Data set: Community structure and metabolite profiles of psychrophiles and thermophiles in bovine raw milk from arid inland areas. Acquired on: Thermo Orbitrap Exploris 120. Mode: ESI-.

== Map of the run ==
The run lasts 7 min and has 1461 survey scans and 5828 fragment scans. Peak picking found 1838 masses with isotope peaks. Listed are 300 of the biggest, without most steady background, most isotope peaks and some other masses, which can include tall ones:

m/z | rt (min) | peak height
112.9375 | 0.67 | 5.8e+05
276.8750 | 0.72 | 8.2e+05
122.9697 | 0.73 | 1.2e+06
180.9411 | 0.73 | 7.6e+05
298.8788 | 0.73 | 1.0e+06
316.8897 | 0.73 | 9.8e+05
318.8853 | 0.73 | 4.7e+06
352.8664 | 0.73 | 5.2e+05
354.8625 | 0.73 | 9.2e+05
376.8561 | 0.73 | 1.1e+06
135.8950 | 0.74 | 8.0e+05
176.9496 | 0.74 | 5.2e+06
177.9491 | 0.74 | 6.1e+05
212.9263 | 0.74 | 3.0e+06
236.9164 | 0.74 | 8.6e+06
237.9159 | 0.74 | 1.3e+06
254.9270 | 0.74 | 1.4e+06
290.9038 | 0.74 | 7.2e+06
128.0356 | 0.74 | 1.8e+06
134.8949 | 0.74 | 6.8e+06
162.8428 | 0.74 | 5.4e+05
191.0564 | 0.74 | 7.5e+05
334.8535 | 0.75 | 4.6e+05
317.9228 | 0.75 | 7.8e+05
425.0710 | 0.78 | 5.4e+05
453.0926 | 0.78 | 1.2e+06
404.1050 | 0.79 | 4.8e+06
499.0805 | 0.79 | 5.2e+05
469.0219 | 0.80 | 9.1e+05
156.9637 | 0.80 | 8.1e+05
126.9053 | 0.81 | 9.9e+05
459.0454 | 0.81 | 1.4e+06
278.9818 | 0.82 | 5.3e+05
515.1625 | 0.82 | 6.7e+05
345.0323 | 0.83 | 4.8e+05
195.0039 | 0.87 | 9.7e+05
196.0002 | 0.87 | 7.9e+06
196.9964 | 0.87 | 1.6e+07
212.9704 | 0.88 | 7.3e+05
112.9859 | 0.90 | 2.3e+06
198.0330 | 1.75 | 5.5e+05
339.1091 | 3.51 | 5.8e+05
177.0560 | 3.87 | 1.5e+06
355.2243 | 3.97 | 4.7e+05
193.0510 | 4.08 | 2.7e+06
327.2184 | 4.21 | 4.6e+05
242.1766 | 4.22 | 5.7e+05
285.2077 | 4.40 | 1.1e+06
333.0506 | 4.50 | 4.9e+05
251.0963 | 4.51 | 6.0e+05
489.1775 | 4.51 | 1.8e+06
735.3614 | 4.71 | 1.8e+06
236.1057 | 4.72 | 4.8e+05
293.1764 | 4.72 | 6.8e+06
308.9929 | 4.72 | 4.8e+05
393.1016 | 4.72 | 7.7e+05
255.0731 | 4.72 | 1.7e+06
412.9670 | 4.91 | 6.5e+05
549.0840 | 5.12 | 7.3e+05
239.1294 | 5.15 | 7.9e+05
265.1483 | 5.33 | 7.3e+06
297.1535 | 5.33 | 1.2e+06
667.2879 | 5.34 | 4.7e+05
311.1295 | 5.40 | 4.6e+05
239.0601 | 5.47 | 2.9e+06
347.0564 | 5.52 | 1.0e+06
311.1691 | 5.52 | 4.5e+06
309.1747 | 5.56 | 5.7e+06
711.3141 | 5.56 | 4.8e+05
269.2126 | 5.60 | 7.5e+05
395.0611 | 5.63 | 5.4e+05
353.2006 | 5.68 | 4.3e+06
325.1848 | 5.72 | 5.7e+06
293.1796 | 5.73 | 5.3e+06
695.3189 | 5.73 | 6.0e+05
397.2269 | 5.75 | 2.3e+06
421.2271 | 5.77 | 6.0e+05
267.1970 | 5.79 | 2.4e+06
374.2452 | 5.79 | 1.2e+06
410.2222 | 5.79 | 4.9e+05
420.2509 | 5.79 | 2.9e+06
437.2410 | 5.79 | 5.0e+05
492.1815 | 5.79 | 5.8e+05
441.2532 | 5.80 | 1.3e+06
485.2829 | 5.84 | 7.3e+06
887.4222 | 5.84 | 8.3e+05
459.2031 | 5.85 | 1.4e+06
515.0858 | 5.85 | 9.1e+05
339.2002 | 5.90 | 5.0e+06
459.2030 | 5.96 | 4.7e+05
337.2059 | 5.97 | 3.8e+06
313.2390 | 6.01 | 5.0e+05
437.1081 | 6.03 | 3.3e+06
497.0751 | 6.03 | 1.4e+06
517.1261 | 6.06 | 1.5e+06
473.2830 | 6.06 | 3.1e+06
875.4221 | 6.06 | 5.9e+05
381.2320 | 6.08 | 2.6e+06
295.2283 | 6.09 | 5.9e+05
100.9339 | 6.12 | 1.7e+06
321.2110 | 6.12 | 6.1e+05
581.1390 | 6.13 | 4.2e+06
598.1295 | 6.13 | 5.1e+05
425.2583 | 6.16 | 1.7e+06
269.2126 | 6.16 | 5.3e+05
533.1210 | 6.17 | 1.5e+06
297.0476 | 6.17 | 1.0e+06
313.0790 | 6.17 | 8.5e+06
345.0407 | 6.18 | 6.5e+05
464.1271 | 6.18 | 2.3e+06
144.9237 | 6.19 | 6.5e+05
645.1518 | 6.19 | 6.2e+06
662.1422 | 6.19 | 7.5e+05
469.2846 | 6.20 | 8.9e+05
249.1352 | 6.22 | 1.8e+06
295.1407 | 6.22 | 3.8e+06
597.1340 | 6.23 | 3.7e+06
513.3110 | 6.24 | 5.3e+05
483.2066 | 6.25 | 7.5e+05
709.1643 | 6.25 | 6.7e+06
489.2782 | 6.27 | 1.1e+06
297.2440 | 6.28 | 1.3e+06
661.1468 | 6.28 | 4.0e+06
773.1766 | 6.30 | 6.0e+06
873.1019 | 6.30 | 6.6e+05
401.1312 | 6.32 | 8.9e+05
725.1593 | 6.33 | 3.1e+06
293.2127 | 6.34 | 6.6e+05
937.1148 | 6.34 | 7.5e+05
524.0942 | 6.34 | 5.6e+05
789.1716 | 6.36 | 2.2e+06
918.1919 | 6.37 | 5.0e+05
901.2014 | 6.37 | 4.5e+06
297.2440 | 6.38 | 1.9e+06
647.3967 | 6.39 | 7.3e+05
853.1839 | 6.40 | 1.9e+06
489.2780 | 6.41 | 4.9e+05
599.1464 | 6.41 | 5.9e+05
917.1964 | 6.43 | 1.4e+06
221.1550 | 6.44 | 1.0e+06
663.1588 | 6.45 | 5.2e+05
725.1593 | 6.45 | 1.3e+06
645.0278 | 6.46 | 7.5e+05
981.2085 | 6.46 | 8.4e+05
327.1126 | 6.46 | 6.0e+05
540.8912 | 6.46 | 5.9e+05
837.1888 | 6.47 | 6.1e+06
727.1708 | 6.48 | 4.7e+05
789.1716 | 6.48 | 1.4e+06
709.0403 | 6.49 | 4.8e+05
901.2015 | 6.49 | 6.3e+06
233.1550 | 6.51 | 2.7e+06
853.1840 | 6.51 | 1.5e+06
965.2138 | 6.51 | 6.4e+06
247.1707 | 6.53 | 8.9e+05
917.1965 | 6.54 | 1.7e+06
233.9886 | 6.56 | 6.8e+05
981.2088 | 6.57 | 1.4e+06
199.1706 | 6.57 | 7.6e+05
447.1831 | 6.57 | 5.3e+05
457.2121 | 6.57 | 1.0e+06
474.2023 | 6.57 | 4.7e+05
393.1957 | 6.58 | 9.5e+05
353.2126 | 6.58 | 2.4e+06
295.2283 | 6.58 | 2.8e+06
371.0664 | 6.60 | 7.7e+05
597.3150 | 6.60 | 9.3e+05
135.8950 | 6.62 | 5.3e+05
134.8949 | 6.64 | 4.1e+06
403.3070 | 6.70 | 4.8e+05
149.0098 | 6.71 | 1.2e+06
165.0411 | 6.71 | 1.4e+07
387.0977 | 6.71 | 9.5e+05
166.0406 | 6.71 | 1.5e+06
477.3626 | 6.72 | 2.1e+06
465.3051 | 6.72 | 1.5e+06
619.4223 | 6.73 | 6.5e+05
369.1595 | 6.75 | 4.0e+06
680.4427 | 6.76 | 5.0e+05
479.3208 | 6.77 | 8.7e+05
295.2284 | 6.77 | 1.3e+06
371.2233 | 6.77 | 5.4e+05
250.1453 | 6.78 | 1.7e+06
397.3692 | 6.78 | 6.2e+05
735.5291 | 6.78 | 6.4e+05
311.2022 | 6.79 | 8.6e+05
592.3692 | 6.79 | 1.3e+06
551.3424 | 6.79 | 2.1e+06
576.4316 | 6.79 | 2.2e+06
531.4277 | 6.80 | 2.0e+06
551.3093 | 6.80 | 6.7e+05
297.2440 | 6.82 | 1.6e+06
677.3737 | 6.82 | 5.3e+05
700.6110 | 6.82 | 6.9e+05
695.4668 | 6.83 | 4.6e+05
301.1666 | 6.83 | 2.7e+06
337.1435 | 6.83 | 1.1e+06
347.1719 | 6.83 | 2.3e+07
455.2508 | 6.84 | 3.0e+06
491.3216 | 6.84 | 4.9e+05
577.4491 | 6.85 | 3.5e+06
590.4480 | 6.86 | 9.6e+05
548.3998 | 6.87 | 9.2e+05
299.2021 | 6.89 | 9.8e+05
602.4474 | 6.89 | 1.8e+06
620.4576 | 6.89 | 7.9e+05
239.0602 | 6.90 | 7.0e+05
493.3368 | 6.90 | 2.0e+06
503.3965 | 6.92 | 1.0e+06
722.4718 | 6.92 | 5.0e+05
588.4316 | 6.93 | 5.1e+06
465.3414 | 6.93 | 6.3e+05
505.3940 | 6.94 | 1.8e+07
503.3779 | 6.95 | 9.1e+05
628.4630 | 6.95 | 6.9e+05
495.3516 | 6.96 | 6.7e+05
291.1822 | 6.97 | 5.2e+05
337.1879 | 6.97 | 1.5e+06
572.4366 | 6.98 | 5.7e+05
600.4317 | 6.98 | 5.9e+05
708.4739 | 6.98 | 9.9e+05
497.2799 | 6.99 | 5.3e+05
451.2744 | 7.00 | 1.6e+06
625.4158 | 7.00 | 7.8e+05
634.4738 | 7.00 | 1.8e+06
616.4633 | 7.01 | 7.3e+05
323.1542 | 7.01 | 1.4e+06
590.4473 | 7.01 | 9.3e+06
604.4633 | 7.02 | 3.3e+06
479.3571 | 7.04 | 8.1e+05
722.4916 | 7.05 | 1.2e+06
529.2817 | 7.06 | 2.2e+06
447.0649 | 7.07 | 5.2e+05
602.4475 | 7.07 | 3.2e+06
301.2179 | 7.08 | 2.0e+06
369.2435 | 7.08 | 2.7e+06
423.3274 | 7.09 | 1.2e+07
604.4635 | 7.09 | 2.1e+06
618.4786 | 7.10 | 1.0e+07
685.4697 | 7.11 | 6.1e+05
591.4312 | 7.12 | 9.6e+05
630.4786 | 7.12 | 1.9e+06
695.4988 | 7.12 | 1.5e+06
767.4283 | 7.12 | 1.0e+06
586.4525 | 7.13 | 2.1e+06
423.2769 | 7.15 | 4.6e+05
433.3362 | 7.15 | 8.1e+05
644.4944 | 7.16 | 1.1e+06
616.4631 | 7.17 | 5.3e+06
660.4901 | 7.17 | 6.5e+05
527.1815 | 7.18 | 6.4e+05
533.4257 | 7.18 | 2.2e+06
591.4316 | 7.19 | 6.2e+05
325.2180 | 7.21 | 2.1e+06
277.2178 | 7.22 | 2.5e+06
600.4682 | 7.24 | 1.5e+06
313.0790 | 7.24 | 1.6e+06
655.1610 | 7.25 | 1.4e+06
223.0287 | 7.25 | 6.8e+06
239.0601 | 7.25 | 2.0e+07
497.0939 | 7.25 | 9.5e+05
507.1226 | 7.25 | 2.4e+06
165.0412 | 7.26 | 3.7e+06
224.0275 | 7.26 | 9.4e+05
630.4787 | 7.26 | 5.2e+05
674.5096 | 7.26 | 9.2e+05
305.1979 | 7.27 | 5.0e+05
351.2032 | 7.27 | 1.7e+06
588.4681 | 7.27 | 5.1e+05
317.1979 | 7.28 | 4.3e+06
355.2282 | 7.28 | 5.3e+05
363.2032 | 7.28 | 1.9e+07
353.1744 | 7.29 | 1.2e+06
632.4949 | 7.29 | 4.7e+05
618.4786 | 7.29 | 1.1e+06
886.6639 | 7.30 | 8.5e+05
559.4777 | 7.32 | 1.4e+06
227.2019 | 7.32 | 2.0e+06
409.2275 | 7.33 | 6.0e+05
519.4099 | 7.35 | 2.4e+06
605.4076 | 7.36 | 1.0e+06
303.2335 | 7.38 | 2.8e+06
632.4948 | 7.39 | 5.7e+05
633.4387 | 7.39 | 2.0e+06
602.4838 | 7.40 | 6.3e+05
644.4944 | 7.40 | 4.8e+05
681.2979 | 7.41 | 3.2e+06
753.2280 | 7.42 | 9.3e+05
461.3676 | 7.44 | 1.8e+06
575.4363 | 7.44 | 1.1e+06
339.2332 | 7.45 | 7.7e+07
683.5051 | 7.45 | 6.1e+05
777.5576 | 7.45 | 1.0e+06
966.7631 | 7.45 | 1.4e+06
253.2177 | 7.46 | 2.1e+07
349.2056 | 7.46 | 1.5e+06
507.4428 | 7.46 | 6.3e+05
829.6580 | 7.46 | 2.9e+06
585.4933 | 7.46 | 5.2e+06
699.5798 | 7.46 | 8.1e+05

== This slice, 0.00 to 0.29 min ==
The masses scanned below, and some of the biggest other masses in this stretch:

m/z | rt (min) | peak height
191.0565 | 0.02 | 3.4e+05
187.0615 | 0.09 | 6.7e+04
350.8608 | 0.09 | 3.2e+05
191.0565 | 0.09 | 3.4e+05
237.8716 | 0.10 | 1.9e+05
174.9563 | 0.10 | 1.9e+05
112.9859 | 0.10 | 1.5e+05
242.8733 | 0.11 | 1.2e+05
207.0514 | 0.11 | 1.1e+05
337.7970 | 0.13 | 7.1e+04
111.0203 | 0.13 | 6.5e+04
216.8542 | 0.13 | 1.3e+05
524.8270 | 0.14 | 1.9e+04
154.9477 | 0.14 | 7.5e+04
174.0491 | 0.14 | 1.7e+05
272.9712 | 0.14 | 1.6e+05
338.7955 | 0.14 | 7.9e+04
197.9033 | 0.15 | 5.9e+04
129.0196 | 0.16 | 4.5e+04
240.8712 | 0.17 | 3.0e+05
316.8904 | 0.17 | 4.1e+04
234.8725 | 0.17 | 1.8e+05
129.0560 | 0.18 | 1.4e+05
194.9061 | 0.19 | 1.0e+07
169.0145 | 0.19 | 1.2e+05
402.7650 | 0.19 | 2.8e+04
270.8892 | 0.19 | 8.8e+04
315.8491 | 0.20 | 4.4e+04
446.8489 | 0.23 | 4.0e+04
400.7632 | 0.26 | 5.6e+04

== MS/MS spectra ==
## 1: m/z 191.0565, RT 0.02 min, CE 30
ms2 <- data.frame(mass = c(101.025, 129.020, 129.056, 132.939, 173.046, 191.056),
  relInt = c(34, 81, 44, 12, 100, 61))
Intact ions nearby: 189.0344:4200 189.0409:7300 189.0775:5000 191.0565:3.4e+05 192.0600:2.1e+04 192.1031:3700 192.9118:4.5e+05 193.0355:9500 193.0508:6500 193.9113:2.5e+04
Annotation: Composition C7H11O6-; not identified further. (p = 1.00).
Fragment ions:
  101.025 C4H5O3- (C3H6O3 lost)
  129.020 C5H5O4- (C2H6O2 lost)
  129.056 C6H9O3- (CH2O3 lost)
  173.046 C7H9O5- (H2O lost)
  191.056 precursor

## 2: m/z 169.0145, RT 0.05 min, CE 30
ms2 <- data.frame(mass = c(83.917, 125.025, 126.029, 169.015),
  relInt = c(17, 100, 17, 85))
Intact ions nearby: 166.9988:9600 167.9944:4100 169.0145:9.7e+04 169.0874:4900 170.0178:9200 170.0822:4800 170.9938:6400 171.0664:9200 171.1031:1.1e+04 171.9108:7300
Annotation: C7H5O5-; most likely C7H6O5 as [M-H]-. No structure assigned. (p = 0.99).
Fragment ions:
  125.025 C6H5O3- (CO2 lost)
  169.015 precursor
Chance of each structure for C7H6O5 [M-H]-:
  3,4-dihydroxy-5-oxocyclohexa-1,3-diene-1-carboxylic acid, O=C(O)C1=CC(O)=C(O)C(=O)C1: 0.21
  2,5-dihydroxy-3-oxocyclohexa-1,5-diene-1-carboxylic acid, O=C(O)C1=C(O)C(=O)CC(O)=C1: 0.05
  Phloroglucinol carboxylic acid, O=C(O)c1c(O)cc(O)cc1O: 0.05
  other: 0.69

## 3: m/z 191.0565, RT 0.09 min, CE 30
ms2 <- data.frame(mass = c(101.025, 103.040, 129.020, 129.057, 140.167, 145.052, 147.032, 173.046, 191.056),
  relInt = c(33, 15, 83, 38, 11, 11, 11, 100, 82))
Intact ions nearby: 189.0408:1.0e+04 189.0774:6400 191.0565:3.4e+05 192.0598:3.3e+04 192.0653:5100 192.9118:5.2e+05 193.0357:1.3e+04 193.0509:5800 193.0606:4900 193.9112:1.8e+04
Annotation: Composition C7H11O6-; not identified further. (p = 1.00).
Fragment ions:
  101.025 C4H5O3- (C3H6O3 lost)
  103.040 C4H7O3- (C3H4O3 lost)
  129.020 C5H5O4- (C2H6O2 lost)
  129.057 C6H9O3- (CH2O3 lost)
  173.046 C7H9O5- (H2O lost)
  191.056 precursor

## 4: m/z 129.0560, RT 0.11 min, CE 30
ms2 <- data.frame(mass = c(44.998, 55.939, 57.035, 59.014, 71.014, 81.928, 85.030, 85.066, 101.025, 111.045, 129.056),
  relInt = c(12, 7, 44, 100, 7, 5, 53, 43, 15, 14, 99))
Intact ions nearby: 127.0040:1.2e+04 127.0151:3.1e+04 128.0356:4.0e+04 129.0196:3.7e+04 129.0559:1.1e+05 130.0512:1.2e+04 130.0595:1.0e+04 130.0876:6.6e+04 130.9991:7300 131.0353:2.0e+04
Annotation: Composition C6H9O3-; not identified further. (p = 1.00).
Fragment ions:
  44.998 CHO2- (C5H8O lost)
  57.035 C3H5O- (C3H4O2 lost)
  59.014 C2H3O2- (C4H6O lost)
  71.014 C3H3O2- (C3H6O lost)
  85.030 C4H5O2- (C2H4O lost)
  85.066 C5H9O- (CO2 lost)
  101.025 C4H5O3- (C2H4 lost)
  111.045 C6H7O2- (H2O lost)
  129.056 precursor

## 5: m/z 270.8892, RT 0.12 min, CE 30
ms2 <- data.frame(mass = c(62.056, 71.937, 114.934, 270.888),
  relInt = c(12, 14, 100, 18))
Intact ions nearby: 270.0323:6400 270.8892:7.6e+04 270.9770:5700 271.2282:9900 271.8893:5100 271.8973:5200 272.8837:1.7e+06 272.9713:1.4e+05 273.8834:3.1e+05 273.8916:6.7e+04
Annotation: Reads as inorganic or metal-containing ion. This scan alone may not settle the call. (p = 0.78)

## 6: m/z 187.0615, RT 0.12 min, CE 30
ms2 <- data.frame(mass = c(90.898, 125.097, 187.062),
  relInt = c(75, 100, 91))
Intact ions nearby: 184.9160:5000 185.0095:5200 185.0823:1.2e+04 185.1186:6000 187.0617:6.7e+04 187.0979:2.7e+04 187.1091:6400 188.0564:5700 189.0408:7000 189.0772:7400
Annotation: Composition C8H11O5-; not identified further. This scan alone may not settle the call.

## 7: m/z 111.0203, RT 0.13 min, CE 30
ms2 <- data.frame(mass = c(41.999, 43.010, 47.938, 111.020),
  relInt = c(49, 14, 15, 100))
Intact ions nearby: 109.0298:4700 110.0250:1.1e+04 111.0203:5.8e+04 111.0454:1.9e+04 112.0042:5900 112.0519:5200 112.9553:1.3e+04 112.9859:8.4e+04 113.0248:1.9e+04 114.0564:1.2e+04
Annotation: C4H3N2O2-; most likely C4H4N2O2 as [M-H]-. No structure assigned. (p = 0.83).
Fragment ions:
  41.999 CNO- (C3H3NO lost)
  111.020 precursor
Chance of each structure for C4H4N2O2 [M-H]-:
  Uracil, O=c1cc[nH]c(=O)[nH]1: 0.43
  4-methylidenepyrazolidine-3,5-dione, C=C1C(=O)NNC1=O: 0.04
  other: 0.53

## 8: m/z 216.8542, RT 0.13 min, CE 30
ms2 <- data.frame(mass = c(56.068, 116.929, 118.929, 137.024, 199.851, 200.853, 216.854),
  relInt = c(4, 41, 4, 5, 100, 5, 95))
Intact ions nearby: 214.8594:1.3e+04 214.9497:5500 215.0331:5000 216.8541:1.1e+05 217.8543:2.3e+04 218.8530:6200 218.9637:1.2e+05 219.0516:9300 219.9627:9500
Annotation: Reads as inorganic or metal-containing ion. (p = 0.80)

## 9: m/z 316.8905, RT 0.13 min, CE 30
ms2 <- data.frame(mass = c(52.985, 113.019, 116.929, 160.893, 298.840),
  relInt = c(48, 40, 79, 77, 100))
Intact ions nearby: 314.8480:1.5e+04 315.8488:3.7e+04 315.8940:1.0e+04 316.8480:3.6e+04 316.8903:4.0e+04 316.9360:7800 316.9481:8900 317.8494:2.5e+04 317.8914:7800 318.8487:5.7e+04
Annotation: Reads as inorganic or metal-containing ion. (p = 0.65) The spectrum may be mixed.

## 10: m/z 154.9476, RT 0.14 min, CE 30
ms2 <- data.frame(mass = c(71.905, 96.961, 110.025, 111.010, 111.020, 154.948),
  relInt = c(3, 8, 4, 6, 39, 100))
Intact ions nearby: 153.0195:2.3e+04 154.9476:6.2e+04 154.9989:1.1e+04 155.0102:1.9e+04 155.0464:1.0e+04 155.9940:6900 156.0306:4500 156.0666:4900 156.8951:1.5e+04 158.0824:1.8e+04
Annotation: No confident formula. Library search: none.

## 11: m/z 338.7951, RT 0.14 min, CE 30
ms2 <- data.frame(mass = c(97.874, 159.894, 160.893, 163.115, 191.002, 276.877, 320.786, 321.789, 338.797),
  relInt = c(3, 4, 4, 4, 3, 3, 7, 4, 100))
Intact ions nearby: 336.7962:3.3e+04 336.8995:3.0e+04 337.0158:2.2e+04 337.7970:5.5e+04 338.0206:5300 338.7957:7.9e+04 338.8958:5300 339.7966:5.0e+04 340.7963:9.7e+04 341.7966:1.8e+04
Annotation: Reads as inorganic or metal-containing ion. (p = 0.65)

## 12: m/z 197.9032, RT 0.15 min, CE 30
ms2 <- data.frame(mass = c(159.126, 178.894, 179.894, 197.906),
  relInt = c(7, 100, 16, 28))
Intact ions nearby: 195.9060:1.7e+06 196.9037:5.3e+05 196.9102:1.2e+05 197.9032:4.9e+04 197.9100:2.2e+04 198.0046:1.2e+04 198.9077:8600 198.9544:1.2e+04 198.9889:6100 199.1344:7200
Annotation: Reads as inorganic or metal-containing ion. This scan alone may not settle the call. (p = 0.78)

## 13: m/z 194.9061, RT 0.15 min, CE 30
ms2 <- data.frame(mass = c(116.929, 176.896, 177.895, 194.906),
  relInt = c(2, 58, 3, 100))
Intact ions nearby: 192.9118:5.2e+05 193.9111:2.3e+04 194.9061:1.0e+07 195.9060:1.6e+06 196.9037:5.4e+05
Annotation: Reads as inorganic or metal-containing ion. (p = 0.80)

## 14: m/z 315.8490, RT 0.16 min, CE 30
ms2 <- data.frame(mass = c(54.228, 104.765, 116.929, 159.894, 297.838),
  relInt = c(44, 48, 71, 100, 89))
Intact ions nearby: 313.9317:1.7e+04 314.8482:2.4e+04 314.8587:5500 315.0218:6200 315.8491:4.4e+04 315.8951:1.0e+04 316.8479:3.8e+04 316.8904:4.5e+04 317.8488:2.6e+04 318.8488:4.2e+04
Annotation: Reads as inorganic or metal-containing ion. (p = 0.80)

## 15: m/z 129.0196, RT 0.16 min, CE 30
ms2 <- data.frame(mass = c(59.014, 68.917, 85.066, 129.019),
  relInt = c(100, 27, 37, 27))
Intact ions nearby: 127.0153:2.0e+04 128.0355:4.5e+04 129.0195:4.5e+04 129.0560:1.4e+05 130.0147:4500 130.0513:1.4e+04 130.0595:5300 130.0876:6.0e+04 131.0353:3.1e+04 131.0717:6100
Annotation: C5H5O4-; most likely C5H6O4 as [M-H]-. No structure assigned. (p = 0.79) The spectrum may be mixed.
Fragment ions:
  59.014 C2H3O2- (C3H2O2 lost)
  129.019 precursor
Chance of each structure for C5H6O4 [M-H]-:
  ethenyl 3-hydroxy-2-oxopropanoate, C=COC(=O)C(=O)CO: 0.08
  2-acetyloxyprop-2-enoic acid, C=C(OC(C)=O)C(=O)O: 0.05
  2H-pyran-2,4,6-triol, OC1=CC(O)OC(O)=C1: 0.03
  other: 0.84

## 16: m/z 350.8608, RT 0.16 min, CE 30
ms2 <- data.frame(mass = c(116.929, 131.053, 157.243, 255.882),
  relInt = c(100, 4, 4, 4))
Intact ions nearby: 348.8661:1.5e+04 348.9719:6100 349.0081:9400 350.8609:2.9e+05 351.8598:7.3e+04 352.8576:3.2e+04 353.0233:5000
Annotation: Reads as inorganic or metal-containing ion. This scan alone may not settle the call. (p = 0.78)

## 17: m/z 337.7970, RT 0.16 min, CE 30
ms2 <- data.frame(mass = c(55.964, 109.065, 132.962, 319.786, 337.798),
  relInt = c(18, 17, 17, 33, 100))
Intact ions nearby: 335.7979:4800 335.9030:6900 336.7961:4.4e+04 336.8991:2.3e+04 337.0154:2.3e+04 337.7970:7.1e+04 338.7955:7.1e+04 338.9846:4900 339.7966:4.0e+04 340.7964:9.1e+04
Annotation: Reads as inorganic or metal-containing ion. (p = 0.65)

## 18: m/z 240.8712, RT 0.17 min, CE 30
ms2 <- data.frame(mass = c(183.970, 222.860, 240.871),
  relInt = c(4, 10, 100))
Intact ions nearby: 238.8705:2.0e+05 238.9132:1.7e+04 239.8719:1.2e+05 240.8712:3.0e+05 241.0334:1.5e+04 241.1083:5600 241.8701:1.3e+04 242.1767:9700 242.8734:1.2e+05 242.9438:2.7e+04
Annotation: Reads as inorganic or metal-containing ion. This scan alone may not settle the call. (p = 0.78)

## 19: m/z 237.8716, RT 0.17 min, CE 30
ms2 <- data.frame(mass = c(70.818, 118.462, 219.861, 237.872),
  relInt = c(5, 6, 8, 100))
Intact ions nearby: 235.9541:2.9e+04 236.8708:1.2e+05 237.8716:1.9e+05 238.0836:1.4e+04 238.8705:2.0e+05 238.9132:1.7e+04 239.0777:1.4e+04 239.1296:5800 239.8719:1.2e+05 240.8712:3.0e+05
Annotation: Reads as inorganic or metal-containing ion. This scan alone may not settle the call. (p = 0.78)

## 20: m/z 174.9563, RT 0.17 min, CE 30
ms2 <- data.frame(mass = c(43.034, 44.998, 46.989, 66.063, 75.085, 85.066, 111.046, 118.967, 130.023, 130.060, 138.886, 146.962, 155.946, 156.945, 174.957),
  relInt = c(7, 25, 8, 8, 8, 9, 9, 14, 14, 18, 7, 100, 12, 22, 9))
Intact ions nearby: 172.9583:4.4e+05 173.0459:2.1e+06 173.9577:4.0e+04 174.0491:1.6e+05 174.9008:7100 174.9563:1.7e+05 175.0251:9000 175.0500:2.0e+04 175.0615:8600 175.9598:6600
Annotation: Neutral losses: H2O to 156.945, CO to 146.962. No confident formula. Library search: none.

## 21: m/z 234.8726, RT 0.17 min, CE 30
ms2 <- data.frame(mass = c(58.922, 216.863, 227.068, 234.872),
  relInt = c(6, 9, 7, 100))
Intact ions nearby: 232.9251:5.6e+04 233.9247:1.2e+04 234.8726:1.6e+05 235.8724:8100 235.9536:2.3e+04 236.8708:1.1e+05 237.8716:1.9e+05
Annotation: Reads as inorganic or metal-containing ion. This scan alone may not settle the call. (p = 0.78)

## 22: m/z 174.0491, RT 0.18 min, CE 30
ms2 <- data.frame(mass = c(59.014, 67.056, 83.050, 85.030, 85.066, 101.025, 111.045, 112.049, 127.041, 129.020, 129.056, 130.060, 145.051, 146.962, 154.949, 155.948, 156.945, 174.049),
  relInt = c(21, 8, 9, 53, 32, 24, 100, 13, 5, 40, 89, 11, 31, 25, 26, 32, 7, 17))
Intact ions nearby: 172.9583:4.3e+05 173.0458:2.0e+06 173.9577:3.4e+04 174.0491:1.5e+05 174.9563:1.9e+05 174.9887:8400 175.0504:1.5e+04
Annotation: C7H9O5-; most likely C7H10O5 as [M-H]-. No structure assigned. The selected precursor is its M+1 isotope peak. (p = 0.92)

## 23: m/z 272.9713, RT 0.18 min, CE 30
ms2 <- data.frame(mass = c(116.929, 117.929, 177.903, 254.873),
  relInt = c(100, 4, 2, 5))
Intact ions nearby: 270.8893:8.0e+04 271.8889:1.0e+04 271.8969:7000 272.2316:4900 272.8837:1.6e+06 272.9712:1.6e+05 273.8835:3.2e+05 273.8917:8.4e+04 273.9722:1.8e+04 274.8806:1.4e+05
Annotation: Reads as inorganic or metal-containing ion. (p = 0.80) The spectrum may be mixed.

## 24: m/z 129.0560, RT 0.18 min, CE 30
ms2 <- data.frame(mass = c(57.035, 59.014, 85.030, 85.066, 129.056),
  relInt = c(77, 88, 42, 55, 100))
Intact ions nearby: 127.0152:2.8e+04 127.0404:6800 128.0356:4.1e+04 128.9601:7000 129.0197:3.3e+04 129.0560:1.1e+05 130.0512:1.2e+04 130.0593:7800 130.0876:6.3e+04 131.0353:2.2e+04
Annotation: Composition C6H9O3-; not identified further. (p = 1.00).
Fragment ions:
  57.035 C3H5O- (C3H4O2 lost)
  59.014 C2H3O2- (C4H6O lost)
  85.030 C4H5O2- (C2H4O lost)
  85.066 C5H9O- (CO2 lost)
  129.056 precursor

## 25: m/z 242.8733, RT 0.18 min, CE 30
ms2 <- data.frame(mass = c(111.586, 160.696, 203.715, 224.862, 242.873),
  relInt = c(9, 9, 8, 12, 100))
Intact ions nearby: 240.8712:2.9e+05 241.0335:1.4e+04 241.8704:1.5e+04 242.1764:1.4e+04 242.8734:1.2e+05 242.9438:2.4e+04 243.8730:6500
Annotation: Reads as inorganic or metal-containing ion. This scan alone may not settle the call. (p = 0.78)

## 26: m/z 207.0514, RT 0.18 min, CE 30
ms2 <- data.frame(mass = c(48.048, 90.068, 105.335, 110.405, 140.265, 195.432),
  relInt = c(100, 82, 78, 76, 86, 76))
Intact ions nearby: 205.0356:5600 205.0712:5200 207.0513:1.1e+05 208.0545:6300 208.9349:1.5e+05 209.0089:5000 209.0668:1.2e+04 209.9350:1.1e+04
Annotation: Composition C7H11O7-; not identified further. This scan alone may not settle the call. Much of the strong signal is not assigned to this ion.

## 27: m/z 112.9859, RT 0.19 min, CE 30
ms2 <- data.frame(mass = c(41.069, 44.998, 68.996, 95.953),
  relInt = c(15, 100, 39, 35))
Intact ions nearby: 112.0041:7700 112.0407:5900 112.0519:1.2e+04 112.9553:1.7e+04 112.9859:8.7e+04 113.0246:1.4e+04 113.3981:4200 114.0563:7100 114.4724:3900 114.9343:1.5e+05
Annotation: Composition C2F3O2-; not identified further. Much of the strong signal is not assigned to this ion.

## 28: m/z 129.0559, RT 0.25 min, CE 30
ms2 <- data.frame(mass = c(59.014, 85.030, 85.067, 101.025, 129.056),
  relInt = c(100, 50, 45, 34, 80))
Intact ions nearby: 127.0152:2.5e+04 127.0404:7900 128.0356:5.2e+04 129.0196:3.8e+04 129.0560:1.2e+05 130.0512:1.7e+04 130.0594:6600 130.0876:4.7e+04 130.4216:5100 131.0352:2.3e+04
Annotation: Composition C6H9O3-; not identified further. (p = 1.00).
Fragment ions:
  59.014 C2H3O2- (C4H6O lost)
  85.030 C4H5O2- (C2H4O lost)
  85.067 C5H9O- (CO2 lost)
  101.025 C4H5O3- (C2H4 lost)
  129.056 precursor

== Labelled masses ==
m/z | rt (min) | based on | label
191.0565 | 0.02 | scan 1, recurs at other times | C7H11O6- (perhaps background, or a peak's tail)
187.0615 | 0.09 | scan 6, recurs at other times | probably C8H11O5- (perhaps background, or a peak's tail)
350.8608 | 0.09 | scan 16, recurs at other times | probably an inorganic or metal-containing ion (perhaps background, or a peak's tail)
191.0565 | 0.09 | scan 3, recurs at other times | C7H11O6- (perhaps background, or a peak's tail)
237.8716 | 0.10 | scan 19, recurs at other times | probably an inorganic or metal-containing ion (perhaps background, or a peak's tail)
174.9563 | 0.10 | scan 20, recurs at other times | not assigned (perhaps background, or a peak's tail)
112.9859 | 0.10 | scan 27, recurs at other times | probably C2F3O2- (the spectrum may be mixed) (perhaps background, or a peak's tail)
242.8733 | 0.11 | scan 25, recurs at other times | probably an inorganic or metal-containing ion (perhaps background, or a peak's tail)
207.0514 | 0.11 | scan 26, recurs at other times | probably C7H11O7- (the spectrum may be mixed) (perhaps background, or a peak's tail)
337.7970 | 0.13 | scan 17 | probably an inorganic or metal-containing ion
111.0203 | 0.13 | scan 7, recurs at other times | probably C4H4N2O2 [M-H]- (perhaps background, or a peak's tail)
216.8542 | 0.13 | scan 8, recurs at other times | probably an inorganic or metal-containing ion (perhaps background, or a peak's tail)
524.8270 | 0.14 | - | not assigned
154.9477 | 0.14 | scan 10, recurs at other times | not assigned (perhaps background, or a peak's tail)
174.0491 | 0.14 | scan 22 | perhaps an isotope peak of C7H9O5-
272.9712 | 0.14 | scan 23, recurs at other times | probably an inorganic or metal-containing ion (perhaps background, or a peak's tail)
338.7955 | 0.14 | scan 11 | probably an inorganic or metal-containing ion
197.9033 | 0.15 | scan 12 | probably an inorganic or metal-containing ion
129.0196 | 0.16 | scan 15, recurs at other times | probably C5H6O4 [M-H]- (the spectrum may be mixed) (perhaps background, or a peak's tail)
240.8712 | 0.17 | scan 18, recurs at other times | probably an inorganic or metal-containing ion (perhaps background, or a peak's tail)
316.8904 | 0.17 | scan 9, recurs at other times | probably an inorganic or metal-containing ion (perhaps background, or a peak's tail)
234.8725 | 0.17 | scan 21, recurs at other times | probably an inorganic or metal-containing ion (perhaps background, or a peak's tail)
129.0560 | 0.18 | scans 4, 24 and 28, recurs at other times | C6H9O3- (perhaps background, or a peak's tail)
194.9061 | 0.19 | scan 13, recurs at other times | probably an inorganic or metal-containing ion (perhaps background, or a peak's tail)
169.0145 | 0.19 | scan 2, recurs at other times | probably C7H6O5 [M-H]- (perhaps background, or a peak's tail)
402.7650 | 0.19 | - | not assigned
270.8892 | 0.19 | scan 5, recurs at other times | probably an inorganic or metal-containing ion (perhaps background, or a peak's tail)
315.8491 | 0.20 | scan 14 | probably an inorganic or metal-containing ion
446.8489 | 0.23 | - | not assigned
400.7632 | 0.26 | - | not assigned